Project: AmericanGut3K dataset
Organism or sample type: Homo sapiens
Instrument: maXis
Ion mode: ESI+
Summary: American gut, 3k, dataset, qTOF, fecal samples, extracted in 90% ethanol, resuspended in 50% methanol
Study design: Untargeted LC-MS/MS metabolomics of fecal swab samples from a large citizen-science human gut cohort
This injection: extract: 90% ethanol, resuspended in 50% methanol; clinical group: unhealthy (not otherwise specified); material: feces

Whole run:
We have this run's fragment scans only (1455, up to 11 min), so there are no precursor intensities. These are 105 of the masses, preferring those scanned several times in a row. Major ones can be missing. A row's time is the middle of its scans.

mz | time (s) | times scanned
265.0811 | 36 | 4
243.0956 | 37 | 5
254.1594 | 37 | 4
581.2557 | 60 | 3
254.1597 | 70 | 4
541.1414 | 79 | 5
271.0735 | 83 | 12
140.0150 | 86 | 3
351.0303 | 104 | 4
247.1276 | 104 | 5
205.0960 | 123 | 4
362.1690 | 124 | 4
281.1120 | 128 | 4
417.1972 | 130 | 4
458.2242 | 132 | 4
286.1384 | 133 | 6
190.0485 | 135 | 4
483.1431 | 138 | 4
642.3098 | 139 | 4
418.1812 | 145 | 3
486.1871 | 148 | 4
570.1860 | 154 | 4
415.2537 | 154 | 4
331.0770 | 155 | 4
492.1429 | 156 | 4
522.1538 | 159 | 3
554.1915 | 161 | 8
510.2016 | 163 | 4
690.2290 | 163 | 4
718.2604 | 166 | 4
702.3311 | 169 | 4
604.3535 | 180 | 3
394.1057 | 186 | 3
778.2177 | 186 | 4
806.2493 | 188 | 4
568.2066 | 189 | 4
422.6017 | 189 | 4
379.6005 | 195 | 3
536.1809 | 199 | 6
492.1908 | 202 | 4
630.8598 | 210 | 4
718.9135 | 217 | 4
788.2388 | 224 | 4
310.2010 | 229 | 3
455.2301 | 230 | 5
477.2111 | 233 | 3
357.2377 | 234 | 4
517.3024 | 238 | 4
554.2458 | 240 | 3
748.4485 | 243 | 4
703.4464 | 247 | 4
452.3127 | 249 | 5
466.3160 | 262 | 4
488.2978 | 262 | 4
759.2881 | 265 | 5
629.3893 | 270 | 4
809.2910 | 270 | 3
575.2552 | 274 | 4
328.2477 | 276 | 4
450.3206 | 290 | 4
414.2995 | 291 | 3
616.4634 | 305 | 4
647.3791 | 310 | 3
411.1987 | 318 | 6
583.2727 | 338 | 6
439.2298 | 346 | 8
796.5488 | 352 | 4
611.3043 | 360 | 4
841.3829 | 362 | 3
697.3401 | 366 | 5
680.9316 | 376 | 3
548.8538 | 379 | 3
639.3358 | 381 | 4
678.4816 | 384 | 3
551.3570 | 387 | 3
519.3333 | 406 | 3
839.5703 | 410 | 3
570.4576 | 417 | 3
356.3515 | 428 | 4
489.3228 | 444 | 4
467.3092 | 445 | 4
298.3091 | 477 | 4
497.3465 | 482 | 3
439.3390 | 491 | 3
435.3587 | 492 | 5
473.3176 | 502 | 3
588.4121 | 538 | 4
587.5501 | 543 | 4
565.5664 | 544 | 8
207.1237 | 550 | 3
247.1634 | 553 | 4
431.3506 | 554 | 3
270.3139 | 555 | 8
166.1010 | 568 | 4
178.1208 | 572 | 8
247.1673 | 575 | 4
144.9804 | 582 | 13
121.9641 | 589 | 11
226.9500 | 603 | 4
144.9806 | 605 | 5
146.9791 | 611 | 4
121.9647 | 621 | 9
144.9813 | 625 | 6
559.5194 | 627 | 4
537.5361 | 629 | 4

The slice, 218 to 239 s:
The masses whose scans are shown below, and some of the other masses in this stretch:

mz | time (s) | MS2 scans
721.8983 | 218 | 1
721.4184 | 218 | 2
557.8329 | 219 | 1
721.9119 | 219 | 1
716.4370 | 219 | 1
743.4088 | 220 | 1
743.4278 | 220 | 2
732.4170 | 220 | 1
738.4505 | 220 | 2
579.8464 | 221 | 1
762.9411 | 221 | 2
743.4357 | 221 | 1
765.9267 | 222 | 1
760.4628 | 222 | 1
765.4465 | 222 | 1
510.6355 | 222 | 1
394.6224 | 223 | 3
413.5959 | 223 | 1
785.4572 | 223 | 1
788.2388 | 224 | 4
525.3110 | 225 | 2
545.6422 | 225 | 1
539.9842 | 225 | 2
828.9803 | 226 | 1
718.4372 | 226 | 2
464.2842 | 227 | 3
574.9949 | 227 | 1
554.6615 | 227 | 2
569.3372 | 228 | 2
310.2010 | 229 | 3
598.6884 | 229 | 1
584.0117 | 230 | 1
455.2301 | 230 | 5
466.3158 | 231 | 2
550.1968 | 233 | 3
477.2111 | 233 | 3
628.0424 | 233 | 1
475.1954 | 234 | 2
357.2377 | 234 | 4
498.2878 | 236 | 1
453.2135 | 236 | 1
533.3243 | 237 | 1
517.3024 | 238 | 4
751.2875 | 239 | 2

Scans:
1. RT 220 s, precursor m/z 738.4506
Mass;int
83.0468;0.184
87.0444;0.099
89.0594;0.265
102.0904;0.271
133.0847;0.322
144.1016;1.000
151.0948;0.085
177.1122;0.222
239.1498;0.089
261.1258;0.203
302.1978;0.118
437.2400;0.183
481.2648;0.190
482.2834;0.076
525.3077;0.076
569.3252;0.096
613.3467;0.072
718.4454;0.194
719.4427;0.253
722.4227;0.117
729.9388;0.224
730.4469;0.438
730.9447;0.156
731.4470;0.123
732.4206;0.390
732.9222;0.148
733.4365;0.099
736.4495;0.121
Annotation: Precursor loses HF to 718.4454. By mass alone: 89.0594 C4H9O2+, 87.0444 C4H7O2+.

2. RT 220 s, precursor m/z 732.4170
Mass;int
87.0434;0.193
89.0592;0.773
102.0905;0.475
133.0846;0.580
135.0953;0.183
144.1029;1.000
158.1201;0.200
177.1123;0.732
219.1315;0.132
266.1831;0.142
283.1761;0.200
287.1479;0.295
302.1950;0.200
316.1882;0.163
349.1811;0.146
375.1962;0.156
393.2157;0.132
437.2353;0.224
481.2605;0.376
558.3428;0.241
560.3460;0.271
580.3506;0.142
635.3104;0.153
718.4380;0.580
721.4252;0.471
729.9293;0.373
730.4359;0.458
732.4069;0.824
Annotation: By mass alone: 89.0592 C4H9O2+, 87.0434 C4H7O2+.

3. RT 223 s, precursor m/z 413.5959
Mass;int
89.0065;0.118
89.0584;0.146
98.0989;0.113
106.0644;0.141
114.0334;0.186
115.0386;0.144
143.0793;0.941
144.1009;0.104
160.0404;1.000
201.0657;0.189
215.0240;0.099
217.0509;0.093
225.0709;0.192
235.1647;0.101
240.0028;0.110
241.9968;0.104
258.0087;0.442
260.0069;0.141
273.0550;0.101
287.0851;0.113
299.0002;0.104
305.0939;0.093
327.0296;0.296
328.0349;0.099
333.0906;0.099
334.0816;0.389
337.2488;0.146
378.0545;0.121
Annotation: By mass alone: 115.0386 C5H7O3+, 106.0644 C7H8N+.

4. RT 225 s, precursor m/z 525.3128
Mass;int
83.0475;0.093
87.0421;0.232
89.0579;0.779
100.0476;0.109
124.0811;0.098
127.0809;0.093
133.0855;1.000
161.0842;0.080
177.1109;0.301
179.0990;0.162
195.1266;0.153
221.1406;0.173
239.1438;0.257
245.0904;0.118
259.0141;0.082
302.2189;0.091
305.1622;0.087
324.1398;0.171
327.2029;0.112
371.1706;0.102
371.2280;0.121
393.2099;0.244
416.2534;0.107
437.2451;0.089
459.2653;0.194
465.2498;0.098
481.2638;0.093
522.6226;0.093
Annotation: Ion formula probably C22H45N4O10+. Another ion of the same compound would help confirm this.
Peak assignments: m/z 133.0855 C6H13O3+ | m/z 177.1109 C8H17O4+ | m/z 239.1438 C17H19O+ | m/z 245.0904 C13H13N2O3+ | m/z 324.1398 C11H22N3O8+ | m/z 327.2029 C17H29NO5+• | m/z 371.2280 C16H35O9+ | m/z 416.2534 C20H36N2O7+• | m/z 459.2653 C17H39N4O10+ loss of C5H6

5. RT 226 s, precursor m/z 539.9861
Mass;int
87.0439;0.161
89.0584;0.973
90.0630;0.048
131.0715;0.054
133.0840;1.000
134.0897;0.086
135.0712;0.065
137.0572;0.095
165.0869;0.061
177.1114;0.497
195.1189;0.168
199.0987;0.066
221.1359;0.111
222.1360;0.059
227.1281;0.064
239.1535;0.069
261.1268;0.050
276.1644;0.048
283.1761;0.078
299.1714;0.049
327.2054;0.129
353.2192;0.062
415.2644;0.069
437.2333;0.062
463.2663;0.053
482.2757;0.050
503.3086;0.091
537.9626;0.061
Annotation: Ion formula probably C18H16BrClN7O4S+.
Peak assignments: m/z 87.0439 C4H7O2+ | m/z 227.1281 C13H15N4+

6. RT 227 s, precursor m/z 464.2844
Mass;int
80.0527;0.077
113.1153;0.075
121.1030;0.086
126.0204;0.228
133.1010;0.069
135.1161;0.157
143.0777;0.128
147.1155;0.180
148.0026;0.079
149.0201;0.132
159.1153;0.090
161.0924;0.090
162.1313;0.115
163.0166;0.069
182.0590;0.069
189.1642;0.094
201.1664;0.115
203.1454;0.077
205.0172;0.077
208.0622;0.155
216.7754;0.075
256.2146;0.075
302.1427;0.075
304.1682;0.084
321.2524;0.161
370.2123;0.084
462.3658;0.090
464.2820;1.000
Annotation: Ion formula probably C26H42NO4S+. This scan alone may not settle the call.

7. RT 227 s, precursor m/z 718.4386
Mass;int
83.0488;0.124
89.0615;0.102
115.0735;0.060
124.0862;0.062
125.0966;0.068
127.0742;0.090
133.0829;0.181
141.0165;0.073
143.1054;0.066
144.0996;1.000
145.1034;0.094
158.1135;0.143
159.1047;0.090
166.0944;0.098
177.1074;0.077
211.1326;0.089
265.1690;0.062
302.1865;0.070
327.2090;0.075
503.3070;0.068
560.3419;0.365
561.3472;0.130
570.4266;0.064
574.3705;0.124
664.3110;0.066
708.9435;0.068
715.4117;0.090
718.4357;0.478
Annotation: Ion formula probably C36H64NO13+. Much of the strong signal is not assigned to this ion.

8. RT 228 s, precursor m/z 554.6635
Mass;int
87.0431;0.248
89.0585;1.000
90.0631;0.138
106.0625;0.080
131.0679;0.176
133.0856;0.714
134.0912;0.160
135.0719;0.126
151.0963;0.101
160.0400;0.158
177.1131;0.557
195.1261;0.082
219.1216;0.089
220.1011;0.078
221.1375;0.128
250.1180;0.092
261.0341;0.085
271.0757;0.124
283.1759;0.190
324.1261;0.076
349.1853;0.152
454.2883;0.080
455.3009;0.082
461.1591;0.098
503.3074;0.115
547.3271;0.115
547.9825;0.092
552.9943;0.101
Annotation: By mass alone: 89.0585 C4H9O2+, 87.0431 C4H7O2+.

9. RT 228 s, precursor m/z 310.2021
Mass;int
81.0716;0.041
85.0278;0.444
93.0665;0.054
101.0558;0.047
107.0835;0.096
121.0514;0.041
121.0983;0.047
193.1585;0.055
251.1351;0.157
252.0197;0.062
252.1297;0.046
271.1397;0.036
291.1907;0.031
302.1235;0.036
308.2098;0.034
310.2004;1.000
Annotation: The ion is C17H28NO4+.

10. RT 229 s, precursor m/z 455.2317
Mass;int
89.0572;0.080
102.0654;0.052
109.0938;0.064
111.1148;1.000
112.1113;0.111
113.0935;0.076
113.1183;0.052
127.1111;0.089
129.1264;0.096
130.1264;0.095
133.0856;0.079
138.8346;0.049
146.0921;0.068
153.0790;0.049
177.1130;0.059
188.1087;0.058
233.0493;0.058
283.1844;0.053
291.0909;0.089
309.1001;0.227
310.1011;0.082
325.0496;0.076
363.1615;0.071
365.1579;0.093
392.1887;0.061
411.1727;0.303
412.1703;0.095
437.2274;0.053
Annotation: By mass alone: 112.1113 C7H14N+, 102.0654 C3H8N3O+.

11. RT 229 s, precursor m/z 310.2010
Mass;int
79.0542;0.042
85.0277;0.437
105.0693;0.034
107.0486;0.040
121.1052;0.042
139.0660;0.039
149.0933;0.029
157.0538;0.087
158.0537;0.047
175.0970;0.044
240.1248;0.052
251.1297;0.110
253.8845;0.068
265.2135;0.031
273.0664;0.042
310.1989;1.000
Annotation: Ion formula probably C17H28NO4+. This scan alone may not settle the call.
Peak assignments: m/z 79.0542 C6H7+ | m/z 85.0277 C4H5O2+ | m/z 105.0693 C8H9+ | m/z 107.0486 C7H7O+ | m/z 175.0970 C8H15O4+ | m/z 310.1989 C17H28NO4+ precursor

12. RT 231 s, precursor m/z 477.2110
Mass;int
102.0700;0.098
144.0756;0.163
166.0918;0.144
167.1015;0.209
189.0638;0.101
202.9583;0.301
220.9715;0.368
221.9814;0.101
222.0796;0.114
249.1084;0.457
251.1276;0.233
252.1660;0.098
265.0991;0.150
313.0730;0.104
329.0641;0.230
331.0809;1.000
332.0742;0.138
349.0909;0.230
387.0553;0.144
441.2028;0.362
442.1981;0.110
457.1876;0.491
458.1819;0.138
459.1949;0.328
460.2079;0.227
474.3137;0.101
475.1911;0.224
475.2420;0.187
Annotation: By mass alone: 144.0756 C5H10N3O2+.

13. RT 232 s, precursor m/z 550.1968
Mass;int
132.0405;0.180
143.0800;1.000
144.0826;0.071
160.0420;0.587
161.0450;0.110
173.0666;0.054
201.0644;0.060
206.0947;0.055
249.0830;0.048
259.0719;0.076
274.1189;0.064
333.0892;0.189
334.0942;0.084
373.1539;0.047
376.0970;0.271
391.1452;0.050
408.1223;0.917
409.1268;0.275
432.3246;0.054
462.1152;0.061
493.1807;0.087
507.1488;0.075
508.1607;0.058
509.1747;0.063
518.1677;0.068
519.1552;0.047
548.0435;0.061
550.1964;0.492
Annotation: Tentatively CCN1CCN(C(=O)NC(C(=O)NC(C(=O)OC)C2NC(C(=O)O)C(C)(C)S2)c2ccccc2)C(=O)C1=O or a related isomer (C24H31N5O8S, [M+H]+). Likely class: Carboxylic acids and derivatives.
Peak assignments: m/z 132.0405 C3H6N3O3+ | m/z 160.0420 C6H10NO2S+ | m/z 173.0666 C5H9N4O3+ | m/z 249.0830 C7H13N4O6+ | m/z 259.0719 C13H11N2O4+ | m/z 333.0892 C16H17N2O4S+ | m/z 408.1223 C18H22N3O6S+ | m/z 518.1677 C23H28N5O7S+ loss of CH4O | m/z 519.1552 C23H27N4O8S+ loss of CH5N | m/z 550.1964 C24H32N5O8S+ precursor

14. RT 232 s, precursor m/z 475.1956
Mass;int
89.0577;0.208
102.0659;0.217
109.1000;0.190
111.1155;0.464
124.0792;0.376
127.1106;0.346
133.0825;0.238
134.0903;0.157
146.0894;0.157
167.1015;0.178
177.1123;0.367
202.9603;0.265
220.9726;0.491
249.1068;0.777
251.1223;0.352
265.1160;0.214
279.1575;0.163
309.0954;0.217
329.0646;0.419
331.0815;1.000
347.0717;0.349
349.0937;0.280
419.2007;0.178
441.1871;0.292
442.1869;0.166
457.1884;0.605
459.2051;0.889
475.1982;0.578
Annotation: By mass alone: 111.1155 C8H15+.

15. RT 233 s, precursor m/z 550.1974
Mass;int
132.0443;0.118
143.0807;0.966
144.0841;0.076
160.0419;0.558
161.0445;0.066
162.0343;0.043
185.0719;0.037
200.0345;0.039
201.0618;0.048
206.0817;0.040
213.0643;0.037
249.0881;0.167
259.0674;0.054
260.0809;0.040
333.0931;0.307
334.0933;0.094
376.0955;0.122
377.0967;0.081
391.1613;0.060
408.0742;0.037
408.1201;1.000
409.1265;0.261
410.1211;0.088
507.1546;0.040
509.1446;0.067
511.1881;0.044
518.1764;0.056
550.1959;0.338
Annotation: Tentatively CCN1CCN(C(=O)NC(C(=O)NC(C(=O)OC)C2NC(C(=O)O)C(C)(C)S2)c2ccccc2)C(=O)C1=O or a related isomer (C24H31N5O8S, [M+H]+). Likely class: Carboxylic acids and derivatives.
Peak assignments: m/z 132.0443 C8H6NO+ | m/z 143.0807 C6H11N2O2+ | m/z 160.0419 C6H10NO2S+ | m/z 201.0618 C6H9N4O4+ | m/z 259.0674 C8H11N4O6+ | m/z 333.0931 C21H17O2S+ | m/z 376.0955 C17H18N3O5S+ | m/z 410.1211 C22H20NO7+ | m/z 507.1546 C22H27N4O8S+ loss of C2H5N | m/z 550.1959 C24H32N5O8S+ precursor

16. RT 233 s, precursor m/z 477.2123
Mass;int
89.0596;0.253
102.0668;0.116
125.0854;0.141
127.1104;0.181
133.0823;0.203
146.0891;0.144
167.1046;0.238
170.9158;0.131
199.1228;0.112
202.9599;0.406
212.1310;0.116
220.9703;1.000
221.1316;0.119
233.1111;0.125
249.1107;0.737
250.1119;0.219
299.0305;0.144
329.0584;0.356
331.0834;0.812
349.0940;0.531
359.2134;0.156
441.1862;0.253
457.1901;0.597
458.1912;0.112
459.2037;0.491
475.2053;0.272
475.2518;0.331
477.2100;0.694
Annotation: Ion formula probably C20H38NaO9S+. This spectrum alone may not be enough to confirm it.

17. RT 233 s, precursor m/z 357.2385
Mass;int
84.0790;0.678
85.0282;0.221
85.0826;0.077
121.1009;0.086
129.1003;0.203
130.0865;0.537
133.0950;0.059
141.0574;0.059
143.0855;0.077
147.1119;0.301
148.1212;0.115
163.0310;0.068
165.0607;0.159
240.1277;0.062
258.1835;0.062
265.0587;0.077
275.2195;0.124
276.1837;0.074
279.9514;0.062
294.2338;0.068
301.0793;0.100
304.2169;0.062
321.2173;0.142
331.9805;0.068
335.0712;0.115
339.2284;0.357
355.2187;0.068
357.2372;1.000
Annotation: Likely formula C18H32N2O5 ([M+H]+, ion C18H33N2O5+).
Peak assignments: m/z 85.0282 C4H5O2+ | m/z 121.1009 C9H13+ | m/z 130.0865 C6H12NO2+ | m/z 143.0855 C11H11+ | m/z 147.1119 C6H15N2O2+ | m/z 258.1835 C17H24NO+ | m/z 275.2195 C15H31O4+ loss of C3H2N2O | m/z 276.1837 C16H24N2O2+• | m/z 321.2173 C18H29N2O3+ loss of 2 H2O | m/z 339.2284 C18H31N2O4+ loss of H2O | m/z 357.2372 C18H33N2O5+ precursor

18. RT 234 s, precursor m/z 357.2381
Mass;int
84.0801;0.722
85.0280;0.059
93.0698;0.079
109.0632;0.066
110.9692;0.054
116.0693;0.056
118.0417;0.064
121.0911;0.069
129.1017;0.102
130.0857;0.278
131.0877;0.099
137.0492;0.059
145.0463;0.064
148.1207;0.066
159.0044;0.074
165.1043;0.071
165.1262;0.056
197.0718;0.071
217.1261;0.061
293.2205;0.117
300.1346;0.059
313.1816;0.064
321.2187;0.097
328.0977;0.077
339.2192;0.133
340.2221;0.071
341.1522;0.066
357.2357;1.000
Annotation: Ion formula probably C18H33N2O5+. Likely class: Carboxylic acids and derivatives.
Peak assignments: m/z 84.0801 C5H10N+ | m/z 85.0280 C4H5O2+ | m/z 93.0698 C7H9+ | m/z 129.1017 C6H13N2O+ | m/z 130.0857 C6H12NO2+ | m/z 165.1262 C11H17O+ | m/z 293.2205 C17H29N2O2+ loss of CH2O2 + H2O | m/z 357.2357 C18H33N2O5+ precursor

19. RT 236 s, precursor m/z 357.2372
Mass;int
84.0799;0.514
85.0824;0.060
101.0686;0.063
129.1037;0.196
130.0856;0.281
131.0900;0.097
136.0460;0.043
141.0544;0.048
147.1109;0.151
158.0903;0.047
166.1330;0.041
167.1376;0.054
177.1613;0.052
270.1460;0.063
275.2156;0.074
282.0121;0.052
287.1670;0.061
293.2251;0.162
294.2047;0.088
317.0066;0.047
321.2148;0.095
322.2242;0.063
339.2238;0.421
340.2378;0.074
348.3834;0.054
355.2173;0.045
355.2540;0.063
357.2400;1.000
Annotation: The ion is C18H33N2O5+. This scan alone may not settle the call.

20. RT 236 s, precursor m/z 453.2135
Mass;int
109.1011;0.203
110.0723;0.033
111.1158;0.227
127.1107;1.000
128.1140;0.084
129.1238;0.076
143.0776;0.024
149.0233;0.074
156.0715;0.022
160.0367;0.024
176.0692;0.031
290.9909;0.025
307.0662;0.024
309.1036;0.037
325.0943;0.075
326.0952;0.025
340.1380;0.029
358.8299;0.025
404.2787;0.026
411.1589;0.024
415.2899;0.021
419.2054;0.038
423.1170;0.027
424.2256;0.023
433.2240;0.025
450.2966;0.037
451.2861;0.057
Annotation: By mass alone: 111.1158 C8H15+, 109.1011 C8H13+. Candidate ion formulas, none certain: C24H29N4O5+, score 0.15.

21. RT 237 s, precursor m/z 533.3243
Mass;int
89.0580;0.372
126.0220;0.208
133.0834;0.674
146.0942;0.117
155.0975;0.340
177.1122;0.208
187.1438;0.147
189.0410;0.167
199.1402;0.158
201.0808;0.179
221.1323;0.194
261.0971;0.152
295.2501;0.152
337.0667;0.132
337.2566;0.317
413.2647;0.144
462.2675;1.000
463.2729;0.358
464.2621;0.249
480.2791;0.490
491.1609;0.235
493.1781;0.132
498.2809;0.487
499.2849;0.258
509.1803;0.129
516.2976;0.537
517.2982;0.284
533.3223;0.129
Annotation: Likely formula C26H45NO7S ([M+NH4]+, ion C26H49N2O7S+). Likely class: Steroids and steroid derivatives.
Peak assignments: m/z 126.0220 C2H8NO3S+ | m/z 187.1438 C9H19N2O2+ | m/z 189.0410 C10H7NO3+• | m/z 261.0971 C11H17O7+ | m/z 462.2675 C26H40NO4S+ | m/z 480.2791 C26H42NO5S+ loss of 2 H2O + NH3 | m/z 499.2849 C25H43N2O6S+ | m/z 516.2976 C26H46NO7S+ loss of NH3 | m/z 533.3223 C26H49N2O7S+ precursor
Ranked candidates for C26H45NO7S [M+NH4]+: CC(CCC(=O)NCCS(=O)(=O)O)C1CCC2C3(O)CCC4CC(O)CCC4(C)C3CC(O)C12C, p=0.16 | Taurocholic acid, CC(CCC(=O)NCCS(=O)(=O)O)C1CCC2C3C(O)CC4CC(O)CCC4(C)C3CC(O)C12C, p=0.15 | CC1CC(O)CC2CC(O)C3C(CC(O)C4(C)C(C(C)CCC(=O)NCCS(=O)(=O)O)CCC34)C12, p=0.09 | CC(CCC(=O)NCCS(=O)(=O)O)C1CCC2C3CC(O)C4CC(O)CCC4(C)C3CC(O)C12C, p=0.04 | other, p=0.56

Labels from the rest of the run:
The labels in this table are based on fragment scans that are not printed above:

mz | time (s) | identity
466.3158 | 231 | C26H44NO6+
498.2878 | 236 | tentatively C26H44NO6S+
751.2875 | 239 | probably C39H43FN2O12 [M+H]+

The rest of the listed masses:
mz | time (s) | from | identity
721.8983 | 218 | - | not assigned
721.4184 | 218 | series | probably a PEG-type polymer or detergent, one of a series 44.026 Da apart in neutral mass
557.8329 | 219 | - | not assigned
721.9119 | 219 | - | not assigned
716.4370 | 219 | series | probably a PEG-type polymer or detergent, one of a series 44.026 Da apart in neutral mass
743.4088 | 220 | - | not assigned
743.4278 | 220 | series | probably a PEG-type polymer or detergent, one of a series 44.026 Da apart in neutral mass
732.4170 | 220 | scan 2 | not assigned
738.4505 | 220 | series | probably a PEG-type polymer or detergent, one of a series 44.026 Da apart in neutral mass
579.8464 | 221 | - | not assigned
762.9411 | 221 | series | probably a PEG-type polymer or detergent, one of a series 44.026 Da apart in neutral mass
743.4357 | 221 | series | probably a PEG-type polymer or detergent, one of a series 44.026 Da apart in neutral mass
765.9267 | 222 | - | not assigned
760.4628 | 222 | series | probably a PEG-type polymer or detergent, one of a series 44.026 Da apart in neutral mass
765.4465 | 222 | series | probably a PEG-type polymer or detergent, one of a series 44.026 Da apart in neutral mass
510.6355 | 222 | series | probably a PEG-type polymer or detergent, one of a series 44.026 Da apart in neutral mass
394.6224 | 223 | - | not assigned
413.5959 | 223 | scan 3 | not assigned
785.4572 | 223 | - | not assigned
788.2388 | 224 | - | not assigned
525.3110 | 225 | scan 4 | tentatively C22H45N4O10+
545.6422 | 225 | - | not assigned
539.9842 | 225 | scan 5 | tentatively C18H16BrClN7O4S+
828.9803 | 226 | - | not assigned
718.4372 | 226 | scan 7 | tentatively C36H64NO13+ (the spectrum may be mixed)
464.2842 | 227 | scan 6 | tentatively C26H42NO4S+
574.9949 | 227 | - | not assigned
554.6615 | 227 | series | probably a PEG-type polymer or detergent, one of a series 44.026 Da apart in neutral mass
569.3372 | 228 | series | probably a PEG-type polymer or detergent, one of a series 44.026 Da apart in neutral mass
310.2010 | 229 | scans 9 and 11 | probably C17H28NO4+
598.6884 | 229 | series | probably a PEG-type polymer or detergent, one of a series 44.026 Da apart in neutral mass
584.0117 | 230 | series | probably a PEG-type polymer or detergent, one of a series 44.026 Da apart in neutral mass
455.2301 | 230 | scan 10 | not assigned
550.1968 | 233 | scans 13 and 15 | tentatively CCN1CCN(C(=O)NC(C(=O)NC(C(=O)OC)C2NC(C(=O)O)C(C)(C)S2)c2ccccc2)C(=O)C1=O or an isomer, C24H31N5O8S [M+H]+
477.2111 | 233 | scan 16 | tentatively C20H38NaO9S+
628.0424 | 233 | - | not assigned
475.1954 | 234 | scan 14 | not assigned
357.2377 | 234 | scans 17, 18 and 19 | probably C18H32N2O5 [M+H]+
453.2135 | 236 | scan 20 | not assigned
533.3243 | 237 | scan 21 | probably C26H45NO7S [M+NH4]+
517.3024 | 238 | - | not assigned